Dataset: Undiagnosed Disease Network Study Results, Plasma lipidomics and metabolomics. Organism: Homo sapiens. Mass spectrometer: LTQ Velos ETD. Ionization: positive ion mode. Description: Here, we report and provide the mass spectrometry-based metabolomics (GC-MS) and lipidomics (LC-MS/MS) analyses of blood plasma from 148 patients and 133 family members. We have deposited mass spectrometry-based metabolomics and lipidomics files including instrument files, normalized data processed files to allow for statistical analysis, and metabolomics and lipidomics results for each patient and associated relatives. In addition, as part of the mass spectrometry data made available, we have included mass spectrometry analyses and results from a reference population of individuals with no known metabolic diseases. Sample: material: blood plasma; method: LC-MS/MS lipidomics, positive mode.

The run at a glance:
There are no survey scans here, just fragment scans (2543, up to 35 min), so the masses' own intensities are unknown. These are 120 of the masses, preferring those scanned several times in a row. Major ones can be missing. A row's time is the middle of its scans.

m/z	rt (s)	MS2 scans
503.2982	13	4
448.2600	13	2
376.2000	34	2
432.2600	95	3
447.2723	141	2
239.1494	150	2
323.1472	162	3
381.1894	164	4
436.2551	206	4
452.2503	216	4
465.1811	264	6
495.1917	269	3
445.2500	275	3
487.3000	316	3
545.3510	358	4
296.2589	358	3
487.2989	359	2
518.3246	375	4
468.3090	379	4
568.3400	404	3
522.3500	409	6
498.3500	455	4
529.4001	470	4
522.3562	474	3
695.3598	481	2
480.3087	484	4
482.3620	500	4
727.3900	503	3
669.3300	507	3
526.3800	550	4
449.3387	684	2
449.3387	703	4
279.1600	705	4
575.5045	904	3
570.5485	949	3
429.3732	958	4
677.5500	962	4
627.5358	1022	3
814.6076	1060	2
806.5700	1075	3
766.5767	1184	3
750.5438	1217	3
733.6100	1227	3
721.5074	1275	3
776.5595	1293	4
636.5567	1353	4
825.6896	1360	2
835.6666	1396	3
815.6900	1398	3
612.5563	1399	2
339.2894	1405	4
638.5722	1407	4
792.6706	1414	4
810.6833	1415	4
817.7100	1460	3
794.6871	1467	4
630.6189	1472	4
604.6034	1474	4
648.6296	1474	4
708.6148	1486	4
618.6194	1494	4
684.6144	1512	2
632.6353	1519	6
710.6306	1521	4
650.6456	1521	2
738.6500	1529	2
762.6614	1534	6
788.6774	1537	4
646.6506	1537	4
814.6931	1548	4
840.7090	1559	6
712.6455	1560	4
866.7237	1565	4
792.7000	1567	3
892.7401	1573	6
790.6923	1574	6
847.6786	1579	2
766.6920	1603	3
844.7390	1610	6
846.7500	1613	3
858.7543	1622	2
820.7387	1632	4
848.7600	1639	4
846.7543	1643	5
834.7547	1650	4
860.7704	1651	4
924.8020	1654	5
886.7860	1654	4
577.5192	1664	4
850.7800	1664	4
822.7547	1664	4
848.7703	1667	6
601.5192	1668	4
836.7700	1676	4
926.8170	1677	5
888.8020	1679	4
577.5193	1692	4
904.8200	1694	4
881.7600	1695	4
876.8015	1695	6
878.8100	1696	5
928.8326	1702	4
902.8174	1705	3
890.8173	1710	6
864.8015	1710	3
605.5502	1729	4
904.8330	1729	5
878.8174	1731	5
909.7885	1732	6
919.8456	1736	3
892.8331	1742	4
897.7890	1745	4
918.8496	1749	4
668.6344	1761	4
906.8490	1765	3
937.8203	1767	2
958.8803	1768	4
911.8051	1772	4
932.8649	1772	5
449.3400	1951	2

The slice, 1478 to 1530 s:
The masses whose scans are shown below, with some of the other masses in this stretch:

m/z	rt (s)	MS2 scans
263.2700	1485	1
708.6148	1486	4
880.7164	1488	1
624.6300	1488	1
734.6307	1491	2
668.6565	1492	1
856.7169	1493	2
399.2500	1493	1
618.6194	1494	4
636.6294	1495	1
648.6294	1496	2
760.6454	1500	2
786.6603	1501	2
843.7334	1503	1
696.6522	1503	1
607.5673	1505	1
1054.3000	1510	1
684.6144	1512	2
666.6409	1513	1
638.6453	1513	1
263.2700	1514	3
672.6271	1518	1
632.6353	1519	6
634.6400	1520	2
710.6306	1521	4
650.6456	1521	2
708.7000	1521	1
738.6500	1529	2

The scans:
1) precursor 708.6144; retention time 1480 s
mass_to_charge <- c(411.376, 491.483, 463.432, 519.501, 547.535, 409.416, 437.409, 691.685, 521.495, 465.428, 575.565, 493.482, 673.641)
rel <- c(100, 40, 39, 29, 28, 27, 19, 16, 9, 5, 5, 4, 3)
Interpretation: Composition C43H82NO6+; not identified further. This scan alone may not settle the call.

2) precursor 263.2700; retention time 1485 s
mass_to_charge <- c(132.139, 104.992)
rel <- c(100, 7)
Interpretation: Tentative composition C14H35N2O2+. Estimated probability 0.74.
Peaks:
  m/z 132.139 C7H18NO+ (C7H17NO lost)

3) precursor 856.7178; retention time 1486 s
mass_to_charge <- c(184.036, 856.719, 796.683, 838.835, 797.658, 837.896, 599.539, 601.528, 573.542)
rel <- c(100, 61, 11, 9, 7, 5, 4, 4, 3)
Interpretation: Composition C50H99NO7P+; not identified further. This scan alone may not settle the call.

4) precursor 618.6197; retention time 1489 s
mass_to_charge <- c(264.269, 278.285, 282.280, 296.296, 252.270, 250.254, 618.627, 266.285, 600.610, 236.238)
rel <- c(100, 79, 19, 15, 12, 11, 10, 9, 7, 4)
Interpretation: Cer 41:1;O2, C41H81NO3, [M+H-H2O]+; ceramide by its class-specific fragments.
Peaks:
  m/z 600.610 C41H78NO+ (H2O lost)
  m/z 296.296 C19H38NO+
  m/z 282.280 C18H36NO+
  m/z 278.285 C19H36N+
  m/z 266.285 C18H36N+
  m/z 264.269 C18H34N+
  m/z 252.270 C17H34N+
  m/z 250.254 C17H32N+

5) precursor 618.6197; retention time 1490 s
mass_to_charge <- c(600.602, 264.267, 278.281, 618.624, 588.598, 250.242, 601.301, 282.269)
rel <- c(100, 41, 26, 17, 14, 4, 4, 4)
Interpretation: [M+H-H2O]+ of Cer 18:1;O2/23:0, C41H81NO3 (rule-based lipid annotation).

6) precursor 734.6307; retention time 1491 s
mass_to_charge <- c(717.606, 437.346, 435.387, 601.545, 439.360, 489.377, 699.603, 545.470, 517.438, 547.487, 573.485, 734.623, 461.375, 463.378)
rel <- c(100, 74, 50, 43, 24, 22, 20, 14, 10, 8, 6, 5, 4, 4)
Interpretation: Composition C45H84NO6+; not identified further. This scan alone may not settle the call.

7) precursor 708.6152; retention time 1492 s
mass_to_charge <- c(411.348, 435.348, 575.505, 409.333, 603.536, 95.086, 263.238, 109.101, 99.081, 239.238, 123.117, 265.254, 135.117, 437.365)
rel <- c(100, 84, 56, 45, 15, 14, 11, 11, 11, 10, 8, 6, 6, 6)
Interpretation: [M+NH4]+ of TG 40:2, C43H78O6 (rule-based lipid annotation).
Peaks:
  m/z 603.536 C39H71O4+ (C4H11NO2 lost)
  m/z 575.505 C37H67O4+ (C6H15NO2 lost)
  m/z 437.365 C27H49O4+
  m/z 435.348 C27H47O4+
  m/z 411.348 C25H47O4+
  m/z 409.333 C25H45O4+
  m/z 265.254 C18H33O+
  m/z 263.238 C18H31O+
  m/z 239.238 C16H31O+
  m/z 135.117 C10H15+
  m/z 123.117 C9H15+
  m/z 109.101 C8H13+
  m/z 99.081 C6H11O+
  m/z 95.086 C7H11+

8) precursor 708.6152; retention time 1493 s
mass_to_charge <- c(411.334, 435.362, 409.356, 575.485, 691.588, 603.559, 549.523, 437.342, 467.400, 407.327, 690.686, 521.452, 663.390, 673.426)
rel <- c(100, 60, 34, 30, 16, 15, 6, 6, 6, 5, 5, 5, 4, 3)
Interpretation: Composition C43H82NO6+; not identified further. Estimated probability 0.96. Class: Glycerolipids. This scan alone may not settle the call.
Peaks:
  m/z 691.588 C43H79O6+ (NH3 lost)
  m/z 549.523 C36H69O3+ (C7H13NO3 lost)

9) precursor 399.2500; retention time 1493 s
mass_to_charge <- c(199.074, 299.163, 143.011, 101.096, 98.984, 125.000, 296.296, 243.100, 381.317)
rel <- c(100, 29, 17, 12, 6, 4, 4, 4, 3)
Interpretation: Putatively Tri(butoxyethyl)phosphate (C18H39O7P, [M+H]+): CCCCOCCOP(=O)(OCCOCCCC)OCCOCCCC. Belongs to Organic phosphoric acids and derivatives.
Peaks:
  m/z 299.163 C12H28O6P+ from *OP(=O)(OCCOCCCC)OCCOCCCC
  m/z 243.100 C8H20O6P+ (C10H20O lost)
  m/z 199.074 C6H16O5P+
  m/z 143.011 C2H8O5P+
  m/z 125.000 C2H6O4P+
  m/z 101.096 C6H13O+ from *CCOCCCC
  m/z 98.984 H4O4P+

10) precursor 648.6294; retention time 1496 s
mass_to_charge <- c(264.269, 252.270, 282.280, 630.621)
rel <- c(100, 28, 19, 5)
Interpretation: ceramide; Cer 18:1;O2/24:1; C42H81NO3; [M+H]+.
Peaks:
  m/z 630.621 C42H80NO2+ (H2O lost)
  m/z 282.280 C18H36NO+
  m/z 264.269 C18H34N+
  m/z 252.270 C17H34N+

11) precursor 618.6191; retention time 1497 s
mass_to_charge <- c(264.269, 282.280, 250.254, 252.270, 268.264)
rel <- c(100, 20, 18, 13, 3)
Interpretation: The fragments point to ceramide: Cer 18:1;O2/23:0, C41H81NO3, [M+H-H2O]+.
Peaks:
  m/z 282.280 C18H36NO+
  m/z 264.269 C18H34N+
  m/z 252.270 C17H34N+
  m/z 250.254 C17H32N+

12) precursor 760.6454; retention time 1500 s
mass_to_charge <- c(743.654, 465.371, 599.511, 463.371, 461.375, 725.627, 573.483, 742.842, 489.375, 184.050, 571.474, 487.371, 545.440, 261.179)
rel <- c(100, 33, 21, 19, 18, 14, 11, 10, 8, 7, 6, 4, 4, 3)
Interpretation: Composition C47H86NO6+; not identified further. This scan alone may not settle the call. Much of the strong signal is not assigned to this ion.

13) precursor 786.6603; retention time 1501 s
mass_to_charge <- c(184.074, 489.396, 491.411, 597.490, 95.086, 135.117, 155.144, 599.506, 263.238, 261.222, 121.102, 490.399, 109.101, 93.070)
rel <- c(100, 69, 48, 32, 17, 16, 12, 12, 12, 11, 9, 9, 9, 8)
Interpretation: triacylglycerol; TG 46:5; C49H84O6; [M+NH4]+.
Peaks:
  m/z 599.506 C39H67O4+ (C10H21NO2 lost)
  m/z 597.490 C39H65O4+ (C10H23NO2 lost)
  m/z 491.411 C31H55O4+
  m/z 489.396 C31H53O4+
  m/z 263.238 C18H31O+
  m/z 261.222 C18H29O+
  m/z 155.144 C10H19O+
  m/z 135.117 C10H15+
  m/z 121.102 C9H13+
  m/z 109.101 C8H13+
  m/z 95.086 C7H11+
  m/z 93.070 C7H9+

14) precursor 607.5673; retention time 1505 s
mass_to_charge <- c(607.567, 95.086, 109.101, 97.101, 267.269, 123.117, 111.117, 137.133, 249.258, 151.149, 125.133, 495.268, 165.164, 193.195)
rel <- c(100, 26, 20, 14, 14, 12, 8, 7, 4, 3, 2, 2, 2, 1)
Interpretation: Composition C39H75O4+; not identified further. Estimated probability 1.00. Class: Glycerolipids.
Peaks:
  m/z 607.567 C39H75O4+ (precursor)
  m/z 267.269 C18H35O+
  m/z 249.258 C18H33+
  m/z 165.164 C12H21+
  m/z 151.149 C11H19+
  m/z 137.133 C10H17+
  m/z 125.133 C9H17+
  m/z 123.117 C9H15+
  m/z 111.117 C8H15+
  m/z 109.101 C8H13+
  m/z 97.101 C7H13+
  m/z 95.086 C7H11+

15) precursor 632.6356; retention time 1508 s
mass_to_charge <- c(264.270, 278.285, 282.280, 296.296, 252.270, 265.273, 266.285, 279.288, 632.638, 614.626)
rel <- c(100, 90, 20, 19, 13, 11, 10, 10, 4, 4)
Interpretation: Cer 42:1;O2, C42H83NO3, [M+H-H2O]+; ceramide by its class-specific fragments. Sum composition; the individual chains are not resolved.
Peaks:
  m/z 632.638 C42H82NO2+ (precursor)
  m/z 614.626 C42H80NO+ (H2O lost)
  m/z 296.296 C19H38NO+
  m/z 282.280 C18H36NO+
  m/z 278.285 C19H36N+
  m/z 266.285 C18H36N+
  m/z 264.270 C18H34N+
  m/z 252.270 C17H34N+

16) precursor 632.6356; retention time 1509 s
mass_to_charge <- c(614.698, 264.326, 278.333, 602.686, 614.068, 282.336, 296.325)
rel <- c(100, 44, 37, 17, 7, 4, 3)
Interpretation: Tentative composition C42H82NO2+. This scan alone may not settle the call. Much of the strong signal is not assigned to this ion.

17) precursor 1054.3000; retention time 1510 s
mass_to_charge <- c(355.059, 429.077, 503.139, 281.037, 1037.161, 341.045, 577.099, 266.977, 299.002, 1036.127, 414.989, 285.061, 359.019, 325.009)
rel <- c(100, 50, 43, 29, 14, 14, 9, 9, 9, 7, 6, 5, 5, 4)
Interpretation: Reads as siloxane background ion. This scan alone may not settle the call. Estimated probability 0.93.

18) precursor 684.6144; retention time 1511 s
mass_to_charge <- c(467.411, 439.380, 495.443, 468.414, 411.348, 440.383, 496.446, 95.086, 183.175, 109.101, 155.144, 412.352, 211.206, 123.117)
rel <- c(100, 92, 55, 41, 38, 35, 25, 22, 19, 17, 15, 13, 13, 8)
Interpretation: [M+NH4]+ of TG 38:0, C41H78O6 (rule-based lipid annotation).
Peaks:
  m/z 495.443 C31H59O4+ (C10H23NO2 lost)
  m/z 467.411 C29H55O4+
  m/z 439.380 C27H51O4+
  m/z 411.348 C25H47O4+
  m/z 211.206 C14H27O+
  m/z 183.175 C12H23O+
  m/z 155.144 C10H19O+
  m/z 123.117 C9H15+
  m/z 109.101 C8H13+
  m/z 95.086 C7H11+

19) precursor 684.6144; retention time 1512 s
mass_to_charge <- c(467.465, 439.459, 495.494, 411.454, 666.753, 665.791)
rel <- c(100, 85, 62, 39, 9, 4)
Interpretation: Composition C41H82NO6+; not identified further. This scan alone may not settle the call.

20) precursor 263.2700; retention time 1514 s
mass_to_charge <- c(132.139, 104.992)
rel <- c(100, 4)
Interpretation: Tentative composition C14H35N2O2+. Estimated probability 0.74.
Peaks:
  m/z 132.139 C7H18NO+ (C7H17NO lost)

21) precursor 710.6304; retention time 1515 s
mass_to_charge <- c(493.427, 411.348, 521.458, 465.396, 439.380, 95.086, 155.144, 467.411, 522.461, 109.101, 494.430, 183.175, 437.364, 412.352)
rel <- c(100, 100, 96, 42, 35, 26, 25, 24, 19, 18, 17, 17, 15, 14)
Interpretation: triacylglycerol; TG 40:1; C43H80O6; [M+NH4]+.
Peaks:
  m/z 521.458 C33H61O4+ (C10H23NO2 lost)
  m/z 493.427 C31H57O4+
  m/z 467.411 C29H55O4+
  m/z 465.396 C29H53O4+
  m/z 439.380 C27H51O4+
  m/z 437.364 C27H49O4+
  m/z 411.348 C25H47O4+
  m/z 183.175 C12H23O+
  m/z 155.144 C10H19O+
  m/z 109.101 C8H13+
  m/z 95.086 C7H11+

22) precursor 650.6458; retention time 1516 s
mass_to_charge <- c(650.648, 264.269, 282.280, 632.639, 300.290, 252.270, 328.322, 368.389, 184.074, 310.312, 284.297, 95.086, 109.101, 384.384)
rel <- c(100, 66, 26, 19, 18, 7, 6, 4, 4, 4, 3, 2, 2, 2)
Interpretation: Comes out with scan 15, and the two masses fit one molecule, C42H83NO3, as [M+H-H2O]+ there and [M+H]+ here. Fragments are those of a ceramide. Mass fits Cer 18:1;O2/24:0, C42H83NO3, as [M+H]+.
Peaks:
  m/z 650.648 C42H84NO3+ (precursor)
  m/z 368.389 C24H50NO+
  m/z 328.322 C20H42NO2+
  m/z 310.312 C20H40NO+
  m/z 300.290 C18H38NO2+
  m/z 282.280 C18H36NO+
  m/z 264.269 C18H34N+
  m/z 252.270 C17H34N+

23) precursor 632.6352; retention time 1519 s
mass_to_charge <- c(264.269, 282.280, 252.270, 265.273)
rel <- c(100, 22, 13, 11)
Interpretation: Composition C42H82NO2+; not identified further. Estimated probability 1.00. Class: Sphingolipids.
Peaks:
  m/z 282.280 C18H36NO+
  m/z 264.269 C18H34N+
  m/z 252.270 C17H34N+

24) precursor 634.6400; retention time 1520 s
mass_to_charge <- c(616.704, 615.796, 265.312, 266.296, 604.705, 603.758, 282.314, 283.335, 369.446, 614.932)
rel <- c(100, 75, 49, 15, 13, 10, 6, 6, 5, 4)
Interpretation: Reads as inorganic or metal-containing ion. Estimated probability 0.80.

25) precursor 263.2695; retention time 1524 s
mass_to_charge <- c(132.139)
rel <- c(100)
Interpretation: Tentative composition C14H35N2O2+. Estimated probability 0.74.
Peaks:
  m/z 132.139 C7H18NO+ (C7H17NO lost)

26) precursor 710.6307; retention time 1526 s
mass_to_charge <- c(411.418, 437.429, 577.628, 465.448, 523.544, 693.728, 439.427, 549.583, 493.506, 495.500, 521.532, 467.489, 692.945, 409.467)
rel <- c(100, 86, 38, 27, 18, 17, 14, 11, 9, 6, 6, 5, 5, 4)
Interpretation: Composition C43H84NO6+; not identified further. This scan alone may not settle the call.

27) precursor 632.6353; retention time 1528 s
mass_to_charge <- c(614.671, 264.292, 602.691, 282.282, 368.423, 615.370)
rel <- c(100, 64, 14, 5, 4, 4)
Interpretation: Tentative composition C42H82NO2+. This scan alone may not settle the call. Much of the strong signal is not assigned to this ion.

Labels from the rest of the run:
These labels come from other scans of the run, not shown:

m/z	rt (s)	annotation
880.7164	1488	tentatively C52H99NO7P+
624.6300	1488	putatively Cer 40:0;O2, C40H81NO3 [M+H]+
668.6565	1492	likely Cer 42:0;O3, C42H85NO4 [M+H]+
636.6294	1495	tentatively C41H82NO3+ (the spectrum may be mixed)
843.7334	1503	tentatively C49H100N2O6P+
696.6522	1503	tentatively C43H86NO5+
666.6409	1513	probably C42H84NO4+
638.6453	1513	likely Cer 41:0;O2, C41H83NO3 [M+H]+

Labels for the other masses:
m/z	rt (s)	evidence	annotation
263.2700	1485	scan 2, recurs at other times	tentatively C14H35N2O2+ (perhaps background, or a peak's tail)
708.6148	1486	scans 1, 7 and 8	TG 40:2, C43H78O6 [M+NH4]+
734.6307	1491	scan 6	probably C45H84NO6+
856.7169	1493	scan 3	probably C50H99NO7P+
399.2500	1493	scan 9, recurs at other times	putatively Tri(butoxyethyl)phosphate, C18H39O7P [M+H]+, usually a lab contaminant (perhaps background, or a peak's tail)
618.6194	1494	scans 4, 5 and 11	Cer 41:1;O2, C41H81NO3 [M+H-H2O]+
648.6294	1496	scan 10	Cer 18:1;O2/24:1, C42H81NO3 [M+H]+
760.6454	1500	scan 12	probably C47H86NO6+ (the spectrum may be mixed)
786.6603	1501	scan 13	TG 46:5, C49H84O6 [M+NH4]+
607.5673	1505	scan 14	C39H75O4+
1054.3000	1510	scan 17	probably a siloxane background ion
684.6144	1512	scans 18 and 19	TG 38:0, C41H78O6 [M+NH4]+
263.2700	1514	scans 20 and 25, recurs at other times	tentatively C14H35N2O2+ (perhaps background, or a peak's tail)
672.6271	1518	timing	probably [M+Na]+ of the molecule that gives 650.6456 (Cer 18:1;O2/24:0)
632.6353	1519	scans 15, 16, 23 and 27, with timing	probably [M+H-H2O]+ of the molecule that gives 650.6456 (Cer 18:1;O2/24:0)
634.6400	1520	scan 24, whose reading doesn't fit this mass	unassigned
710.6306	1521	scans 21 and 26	TG 40:1, C43H80O6 [M+NH4]+
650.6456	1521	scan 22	Cer 18:1;O2/24:0, C42H83NO3 [M+H]+
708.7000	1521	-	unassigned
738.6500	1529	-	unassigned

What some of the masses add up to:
- At 1521 s, 3 masses probably come from one molecule, Cer 18:1;O2/24:0 (C42H83NO3): 650.6456 [M+H]+, 672.6271 [M+Na]+ and 632.6353 [M+H-H2O]+.